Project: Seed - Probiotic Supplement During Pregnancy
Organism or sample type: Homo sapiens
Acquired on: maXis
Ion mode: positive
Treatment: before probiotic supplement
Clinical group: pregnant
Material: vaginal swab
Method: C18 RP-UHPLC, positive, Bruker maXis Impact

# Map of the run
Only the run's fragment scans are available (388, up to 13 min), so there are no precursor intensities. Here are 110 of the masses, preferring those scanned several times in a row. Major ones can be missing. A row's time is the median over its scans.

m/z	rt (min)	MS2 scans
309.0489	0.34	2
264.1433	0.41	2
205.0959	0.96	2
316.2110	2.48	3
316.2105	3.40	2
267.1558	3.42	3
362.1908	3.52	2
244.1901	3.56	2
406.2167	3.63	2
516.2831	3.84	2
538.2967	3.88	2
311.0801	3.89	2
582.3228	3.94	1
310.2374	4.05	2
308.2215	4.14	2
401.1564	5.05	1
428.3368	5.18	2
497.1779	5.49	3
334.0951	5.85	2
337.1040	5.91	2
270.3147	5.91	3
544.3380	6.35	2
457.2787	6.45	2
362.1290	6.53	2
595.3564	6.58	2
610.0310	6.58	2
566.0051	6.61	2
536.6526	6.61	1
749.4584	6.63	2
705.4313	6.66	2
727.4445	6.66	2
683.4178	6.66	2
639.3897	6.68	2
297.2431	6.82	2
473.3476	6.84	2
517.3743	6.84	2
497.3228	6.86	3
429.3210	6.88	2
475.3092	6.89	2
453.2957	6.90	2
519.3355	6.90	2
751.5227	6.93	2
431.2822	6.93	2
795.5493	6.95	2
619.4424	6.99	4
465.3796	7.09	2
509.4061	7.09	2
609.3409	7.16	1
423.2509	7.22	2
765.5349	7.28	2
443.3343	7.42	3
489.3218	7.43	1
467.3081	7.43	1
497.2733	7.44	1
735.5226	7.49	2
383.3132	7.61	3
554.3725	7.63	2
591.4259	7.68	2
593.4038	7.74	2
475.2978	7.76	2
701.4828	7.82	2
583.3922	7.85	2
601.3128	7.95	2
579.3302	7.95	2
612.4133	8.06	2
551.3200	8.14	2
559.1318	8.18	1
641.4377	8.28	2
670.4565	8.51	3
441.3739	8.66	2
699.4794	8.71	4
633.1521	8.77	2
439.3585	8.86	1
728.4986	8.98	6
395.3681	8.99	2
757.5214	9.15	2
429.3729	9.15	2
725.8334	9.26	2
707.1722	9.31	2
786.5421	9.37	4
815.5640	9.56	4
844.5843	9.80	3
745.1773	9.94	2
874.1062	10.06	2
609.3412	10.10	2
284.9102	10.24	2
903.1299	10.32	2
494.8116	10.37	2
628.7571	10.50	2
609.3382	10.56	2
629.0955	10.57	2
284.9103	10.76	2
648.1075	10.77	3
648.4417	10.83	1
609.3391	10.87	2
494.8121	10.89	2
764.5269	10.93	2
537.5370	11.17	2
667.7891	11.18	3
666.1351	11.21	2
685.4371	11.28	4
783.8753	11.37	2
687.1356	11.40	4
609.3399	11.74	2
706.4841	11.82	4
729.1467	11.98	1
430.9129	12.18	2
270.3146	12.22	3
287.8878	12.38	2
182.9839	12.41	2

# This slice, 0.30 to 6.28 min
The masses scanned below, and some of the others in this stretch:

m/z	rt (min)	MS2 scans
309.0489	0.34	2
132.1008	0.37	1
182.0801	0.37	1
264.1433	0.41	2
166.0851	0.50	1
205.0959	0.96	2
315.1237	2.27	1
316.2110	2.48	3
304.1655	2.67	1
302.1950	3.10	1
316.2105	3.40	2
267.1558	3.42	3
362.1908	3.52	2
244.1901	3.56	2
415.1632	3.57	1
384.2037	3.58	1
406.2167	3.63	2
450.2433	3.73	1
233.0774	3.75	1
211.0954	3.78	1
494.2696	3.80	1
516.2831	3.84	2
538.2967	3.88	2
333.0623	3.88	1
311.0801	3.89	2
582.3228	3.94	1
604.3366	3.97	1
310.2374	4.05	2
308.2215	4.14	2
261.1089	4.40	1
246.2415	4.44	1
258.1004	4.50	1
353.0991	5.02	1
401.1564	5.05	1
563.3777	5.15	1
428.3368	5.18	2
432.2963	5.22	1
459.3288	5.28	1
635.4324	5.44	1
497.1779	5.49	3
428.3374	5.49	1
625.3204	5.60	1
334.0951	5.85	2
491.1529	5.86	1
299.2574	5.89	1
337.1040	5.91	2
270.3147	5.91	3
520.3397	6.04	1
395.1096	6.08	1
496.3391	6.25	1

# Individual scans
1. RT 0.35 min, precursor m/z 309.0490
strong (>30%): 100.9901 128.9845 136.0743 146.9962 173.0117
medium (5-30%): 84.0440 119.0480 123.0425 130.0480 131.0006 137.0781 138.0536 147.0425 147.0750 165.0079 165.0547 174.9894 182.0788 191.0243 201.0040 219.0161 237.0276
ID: Probably not a sample metabolite as such: calcium adduct ion, CaC10H16NO6Na+. Confidence 0.53.

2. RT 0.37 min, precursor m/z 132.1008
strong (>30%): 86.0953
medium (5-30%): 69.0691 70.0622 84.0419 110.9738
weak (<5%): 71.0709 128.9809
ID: Tentatively Leucine, CC(C)CC(N)C(=O)O or a related isomer (C6H13NO2, [M+H]+). Confidence 0.61.
Peak formulas, by exact mass:
- 69.0691: C5H9+
- 84.0419: C4H6NO+
- 86.0953: C5H12N+

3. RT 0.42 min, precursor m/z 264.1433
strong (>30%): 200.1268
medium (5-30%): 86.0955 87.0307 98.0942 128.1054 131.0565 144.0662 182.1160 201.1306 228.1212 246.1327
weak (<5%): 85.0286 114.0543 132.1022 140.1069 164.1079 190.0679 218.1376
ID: Likely formula C11H21NO6 ([M+H]+, ion C11H22NO6+). Confidence 0.99. Class: Carboxylic acids and derivatives.
Peak formulas, by exact mass:
- 86.0955: C5H12N+
- 98.0942: C6H12N+
- 128.1054: C7H14NO+
- 144.0662: C6H10NO3+
- 182.1160: C10H16NO2+
- 190.0679: C7H12NO5+
- 200.1268: C10H18NO3+
- 218.1376: C10H20NO4+
- 228.1212: C11H18NO4+
- 246.1327: C11H20NO5+
Ranked candidates for C11H21NO6 [M+H]+:
- CC(C)CC(NCC(=O)C(O)C(O)CO)C(=O)O 19%
- CC(C)CC(NCC1(O)OCC(O)C1O)C(=O)O (in silico) 16%
- something else 65%

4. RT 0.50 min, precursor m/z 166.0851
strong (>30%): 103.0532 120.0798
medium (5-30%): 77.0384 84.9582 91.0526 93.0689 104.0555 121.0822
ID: Likely formula C9H11NO2 ([M+H]+, ion C9H12NO2+). Confidence 0.88.
Peak formulas, by exact mass:
- 77.0384: C6H5+
- 91.0526: C7H7+
- 93.0689: C7H9+
- 103.0532: C8H7+
- 120.0798: C8H10N+
Ranked candidates for C9H11NO2 [M+H]+:
- Phenylalanine, NC(Cc1ccccc1)C(=O)O 30%
- something else 70%

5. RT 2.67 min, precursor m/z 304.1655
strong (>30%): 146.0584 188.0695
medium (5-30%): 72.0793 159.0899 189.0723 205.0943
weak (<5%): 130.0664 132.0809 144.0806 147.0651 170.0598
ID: Tentative: Val-trp (C16H21N3O3, [M+H]+), CC(C)C(N)C(=O)NC(Cc1c[nH]c2ccccc12)C(=O)O, or a close isomer.
Peak formulas, by exact mass:
- 72.0793: C4H10N+
- 132.0809: C9H10N+
- 144.0806: C10H10N+
- 146.0584: C9H8NO+
- 159.0899: C10H11N2+
- 170.0598: C11H8NO+
- 188.0695: C11H10NO2+
- 205.0943: C11H13N2O2+

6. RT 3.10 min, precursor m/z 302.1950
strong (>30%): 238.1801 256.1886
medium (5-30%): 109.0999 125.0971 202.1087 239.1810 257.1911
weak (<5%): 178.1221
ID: Likely formula C15H27NO5 ([M+H]+, ion C15H28NO5+). Confidence 0.94.
Peak formulas, by exact mass:
- 109.0999: C8H13+
- 238.1801: C14H24NO2+
- 256.1886: C14H26NO3+

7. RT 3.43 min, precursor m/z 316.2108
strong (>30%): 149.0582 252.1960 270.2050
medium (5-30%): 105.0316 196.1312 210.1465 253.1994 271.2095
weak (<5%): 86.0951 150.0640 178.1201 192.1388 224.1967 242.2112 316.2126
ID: Ion formula probably C16H30NO5+. Confidence 0.71.
Peak formulas, by exact mass:
- 105.0316: C7H5O+
- 149.0582: C9H9O2+
- 196.1312: C11H18NO2+
- 210.1465: C12H20NO2+
- 242.2112: C14H28NO2+
- 252.1960: C15H26NO2+
- 270.2050: C15H28NO3+
- 316.2126: C16H30NO5+ (precursor)

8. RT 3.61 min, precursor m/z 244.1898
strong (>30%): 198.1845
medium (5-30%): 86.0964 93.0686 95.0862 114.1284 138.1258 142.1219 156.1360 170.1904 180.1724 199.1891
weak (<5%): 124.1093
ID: Likely formula C13H25NO3 ([M+H]+, ion C13H26NO3+). Confidence 1.00.
Peak formulas, by exact mass:
- 86.0964: C5H12N+
- 93.0686: C7H9+
- 95.0862: C7H11+
- 114.1284: C7H16N+
- 124.1093: C8H14N+
- 138.1258: C9H16N+
- 142.1219: C8H16NO+
- 156.1360: C9H18NO+
- 170.1904: C11H24N+
- 180.1724: C12H22N+
- 198.1845: C12H24NO+

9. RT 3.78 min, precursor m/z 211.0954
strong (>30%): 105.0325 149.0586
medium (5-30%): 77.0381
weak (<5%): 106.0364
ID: [M+H]+ of C11H14O4, probably 2-(2-Hydroxyethoxy)ethyl benzoate, O=C(OCCOCCO)c1ccccc1. Confidence 0.74.
Peak formulas, by exact mass:
- 77.0381: C6H5+ phenyl
- 105.0325: C7H5O+ benzoyl
- 149.0586: C9H9O2+ (piece *CCOC(=O)c1ccccc1)
Ranked candidates for C11H14O4 [M+H]+:
- 2-(2-Hydroxyethoxy)ethyl benzoate, O=C(OCCOCCO)c1ccccc1 74%
- something else 26%

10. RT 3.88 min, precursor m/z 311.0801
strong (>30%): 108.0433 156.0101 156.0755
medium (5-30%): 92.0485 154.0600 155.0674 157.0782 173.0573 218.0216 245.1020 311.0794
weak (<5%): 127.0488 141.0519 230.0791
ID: Ion formula C12H15N4O4S+; adduct and structure open. Confidence 1.00.
Peak formulas, by exact mass:
- 92.0485: C6H6N+
- 108.0433: C6H6NO+
- 154.0600: C6H8N3O2+
- 156.0101: C6H6NO2S+
- 156.0755: C6H10N3O2+
- 218.0216: C6H8N3O4S+
- 245.1020: C12H13N4O2+
- 311.0794: C12H15N4O4S+ (precursor)

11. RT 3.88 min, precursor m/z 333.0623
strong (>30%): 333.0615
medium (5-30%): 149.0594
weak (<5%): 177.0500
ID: [M+Na]+ of C12H14N4O4S; best candidate, uncertain: Sulfadimethoxine, COc1cc(NS(=O)(=O)c2ccc(N)cc2)nc(OC)n1. Confidence 0.58. Class: Benzene and substituted derivatives. Another ion of the same compound would help confirm this.
Peak formulas, by exact mass:
- 149.0594: C9H9O2+
- 177.0500: C8H10NaO3+
- 333.0615: C12H14N4NaO4S+ (precursor)

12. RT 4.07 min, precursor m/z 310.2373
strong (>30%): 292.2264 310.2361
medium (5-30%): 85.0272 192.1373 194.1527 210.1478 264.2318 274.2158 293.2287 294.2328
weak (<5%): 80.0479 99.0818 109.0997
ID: Ion formula C18H32NO3+; adduct and structure open. Confidence 1.00.
Peak formulas, by exact mass:
- 80.0479: C5H6N+
- 85.0272: C4H5O2+
- 109.0997: C8H13+
- 192.1373: C12H18NO+
- 194.1527: C12H20NO+
- 210.1478: C12H20NO2+
- 264.2318: C17H30NO+
- 274.2158: C18H28NO+
- 292.2264: C18H30NO2+
- 310.2361: C18H32NO3+ (precursor)

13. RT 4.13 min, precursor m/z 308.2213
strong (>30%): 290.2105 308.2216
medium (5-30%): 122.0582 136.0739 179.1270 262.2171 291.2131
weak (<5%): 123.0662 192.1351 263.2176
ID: Likely formula C18H29NO3 ([M+H]+, ion C18H30NO3+). Confidence 1.00.
Peak formulas, by exact mass:
- 122.0582: C7H8NO+
- 136.0739: C8H10NO+
- 192.1351: C12H18NO+
- 262.2171: C17H28NO+
- 290.2105: C18H28NO2+
- 308.2216: C18H30NO3+ (precursor)

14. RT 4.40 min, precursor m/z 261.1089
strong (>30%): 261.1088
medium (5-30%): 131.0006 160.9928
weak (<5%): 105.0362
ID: Ion formula C13H18NaO4+; adduct and structure open. Another ion of the same compound would help confirm this.

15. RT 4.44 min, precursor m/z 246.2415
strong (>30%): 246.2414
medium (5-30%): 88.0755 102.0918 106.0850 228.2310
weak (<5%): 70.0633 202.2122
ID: Ion formula C14H32NO2+; adduct and structure open. Confidence 1.00.
Peak formulas, by exact mass:
- 228.2310: C14H30NO+
- 246.2414: C14H32NO2+ (precursor)

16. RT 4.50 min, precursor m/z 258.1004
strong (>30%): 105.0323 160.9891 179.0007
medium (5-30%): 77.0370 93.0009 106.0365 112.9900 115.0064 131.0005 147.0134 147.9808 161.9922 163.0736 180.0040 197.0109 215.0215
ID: Likely metal adduct ion. Confidence 0.55.

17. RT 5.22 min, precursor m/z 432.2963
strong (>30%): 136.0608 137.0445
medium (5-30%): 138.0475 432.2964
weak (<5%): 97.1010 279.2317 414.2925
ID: Likely formula C23H37N5O3 ([M+H]+, ion C23H38N5O3+). A better scan would help confirm this. Confidence 0.82.
Peak formulas, by exact mass:
- 136.0608: C5H6N5+
- 137.0445: C5H5N4O+
- 432.2964: C23H38N5O3+ (precursor)
Ranked candidates for C23H37N5O3 [M+H]+:
- O=C(O)CCCCCCCCCCCCCCCCC(=O)Nc1ncnc2nc[nH]c12 (in silico) 12%
- something else 88%

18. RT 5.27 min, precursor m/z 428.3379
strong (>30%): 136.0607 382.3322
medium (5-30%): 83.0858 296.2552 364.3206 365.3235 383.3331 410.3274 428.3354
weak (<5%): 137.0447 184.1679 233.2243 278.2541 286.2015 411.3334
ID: Ion formula probably C24H46NO5+. A better scan would help confirm this. Confidence 0.89.
Peak formulas, by exact mass:
- 83.0858: C6H11+
- 136.0607: C4H10NO4+
- 296.2552: C18H34NO2+
- 364.3206: C23H42NO2+
- 382.3322: C23H44NO3+
- 410.3274: C24H44NO4+
- 428.3354: C24H46NO5+ (precursor)

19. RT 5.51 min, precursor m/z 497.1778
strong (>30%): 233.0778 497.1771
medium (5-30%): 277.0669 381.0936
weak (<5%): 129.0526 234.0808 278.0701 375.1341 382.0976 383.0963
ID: Likely formula C25H30O9 ([M+Na]+, ion C25H30NaO9+). Confidence 0.91. Class: Benzene and substituted derivatives.
Peak formulas, by exact mass:
- 381.0936: C19H18NaO7+
- 497.1771: C25H30NaO9+ (precursor)

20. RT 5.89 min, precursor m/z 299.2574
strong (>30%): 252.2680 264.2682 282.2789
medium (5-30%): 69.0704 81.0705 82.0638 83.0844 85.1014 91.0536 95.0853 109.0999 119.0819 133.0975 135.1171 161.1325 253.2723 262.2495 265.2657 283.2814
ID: Ion formula C18H35O3+; adduct and structure open. A better scan would help confirm this. Some main peaks are unassigned, so the spectrum may be mixed.

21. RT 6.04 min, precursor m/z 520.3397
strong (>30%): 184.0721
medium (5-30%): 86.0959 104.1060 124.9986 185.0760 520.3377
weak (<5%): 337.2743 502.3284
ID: Fragments are those of a lysophosphatidylcholine. Mass fits LPC 18:2, C26H50NO7P, as [M+H]+.
Peak formulas, by exact mass:
- 86.0959: C5H12N+
- 104.1060: C5H14NO+
- 124.9986: C2H6O4P+
- 520.3377: C26H51NO7P+ (precursor)

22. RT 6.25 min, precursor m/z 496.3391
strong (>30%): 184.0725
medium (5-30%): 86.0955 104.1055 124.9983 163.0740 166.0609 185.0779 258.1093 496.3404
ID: [M+H]+ of LPC 16:0, C24H50NO7P (rule-based lipid annotation).
Peak formulas, by exact mass:
- 86.0955: C5H12N+
- 104.1055: C5H14NO+
- 124.9983: C2H6O4P+
- 163.0740: C10H11O2+
- 166.0609: C5H13NO3P+
- 496.3404: C24H51NO7P+ (precursor)

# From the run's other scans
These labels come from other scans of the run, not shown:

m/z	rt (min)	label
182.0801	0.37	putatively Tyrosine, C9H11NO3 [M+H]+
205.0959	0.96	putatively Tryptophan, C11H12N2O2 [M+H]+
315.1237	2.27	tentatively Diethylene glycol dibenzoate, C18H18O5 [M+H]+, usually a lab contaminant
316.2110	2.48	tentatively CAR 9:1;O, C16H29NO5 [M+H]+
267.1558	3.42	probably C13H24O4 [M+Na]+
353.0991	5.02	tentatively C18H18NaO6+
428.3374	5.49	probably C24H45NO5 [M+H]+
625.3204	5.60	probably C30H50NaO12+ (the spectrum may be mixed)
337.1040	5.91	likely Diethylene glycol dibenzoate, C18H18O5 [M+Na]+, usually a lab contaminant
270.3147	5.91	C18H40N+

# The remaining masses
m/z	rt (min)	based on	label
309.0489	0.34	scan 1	probably a calcium adduct ion
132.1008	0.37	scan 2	tentatively Leucine or an isomer, C6H13NO2 [M+H]+
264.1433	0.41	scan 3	probably C11H21NO6 [M+H]+
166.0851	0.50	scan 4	probably C9H11NO2 [M+H]+
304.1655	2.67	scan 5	tentatively Val-trp or an isomer, C16H21N3O3 [M+H]+
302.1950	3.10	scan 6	probably C15H27NO5 [M+H]+
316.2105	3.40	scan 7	tentatively C16H30NO5+
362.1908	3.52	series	likely a PEG-type polymer or detergent, one of a series with steps of C2H4O
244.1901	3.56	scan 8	probably C13H25NO3 [M+H]+
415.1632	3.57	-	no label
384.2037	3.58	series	likely a PEG-type polymer or detergent, one of a series with steps of C2H4O
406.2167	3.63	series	likely a PEG-type polymer or detergent, one of a series with steps of C2H4O
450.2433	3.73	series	likely a PEG-type polymer or detergent, one of a series with steps of C2H4O
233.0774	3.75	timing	probably [M+Na]+ of the molecule that gives 211.0954 (likely 2-(2-Hydroxyethoxy)ethyl benzoate), usually a lab contaminant
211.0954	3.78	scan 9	likely 2-(2-Hydroxyethoxy)ethyl benzoate, C11H14O4 [M+H]+, usually a lab contaminant
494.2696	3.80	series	likely a PEG-type polymer or detergent, one of a series with steps of C2H4O
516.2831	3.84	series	likely a PEG-type polymer or detergent, one of a series with steps of C2H4O
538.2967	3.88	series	likely a PEG-type polymer or detergent, one of a series with steps of C2H4O
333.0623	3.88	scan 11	tentatively Sulfadimethoxine, C12H14N4O4S [M+Na]+, often an added standard
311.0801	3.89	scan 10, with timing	probably [M+H]+ of the molecule that gives 333.0623 (tentatively Sulfadimethoxine), often an added standard
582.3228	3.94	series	likely a PEG-type polymer or detergent, one of a series with steps of C2H4O
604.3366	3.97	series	likely a PEG-type polymer or detergent, one of a series with steps of C2H4O
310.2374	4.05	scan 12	C18H32NO3+
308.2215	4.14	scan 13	probably C18H29NO3 [M+H]+
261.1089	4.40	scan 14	probably C13H18NaO4+
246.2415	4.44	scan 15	C14H32NO2+
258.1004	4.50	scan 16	probably a metal adduct ion
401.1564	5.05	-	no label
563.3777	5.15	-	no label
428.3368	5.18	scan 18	tentatively C24H46NO5+
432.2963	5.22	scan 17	probably C23H37N5O3 [M+H]+
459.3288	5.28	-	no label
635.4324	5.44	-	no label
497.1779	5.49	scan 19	probably C25H30O9 [M+Na]+
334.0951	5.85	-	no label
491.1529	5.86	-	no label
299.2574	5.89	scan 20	probably C18H35O3+ (the spectrum may be mixed)
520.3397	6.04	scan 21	LPC 18:2, C26H50NO7P [M+H]+
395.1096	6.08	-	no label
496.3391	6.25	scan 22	LPC 16:0, C24H50NO7P [M+H]+

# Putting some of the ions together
- At 3.78 min, 2 masses probably come from one molecule, likely 2-(2-Hydroxyethoxy)ethyl benzoate (C11H14O4), usually a lab contaminant: 211.0954 [M+H]+ and 233.0774 [M+Na]+.
- At 3.88 min, 2 masses probably come from one molecule, tentatively Sulfadimethoxine (C12H14N4O4S), often an added standard: 333.0623 [M+Na]+ and 311.0801 [M+H]+.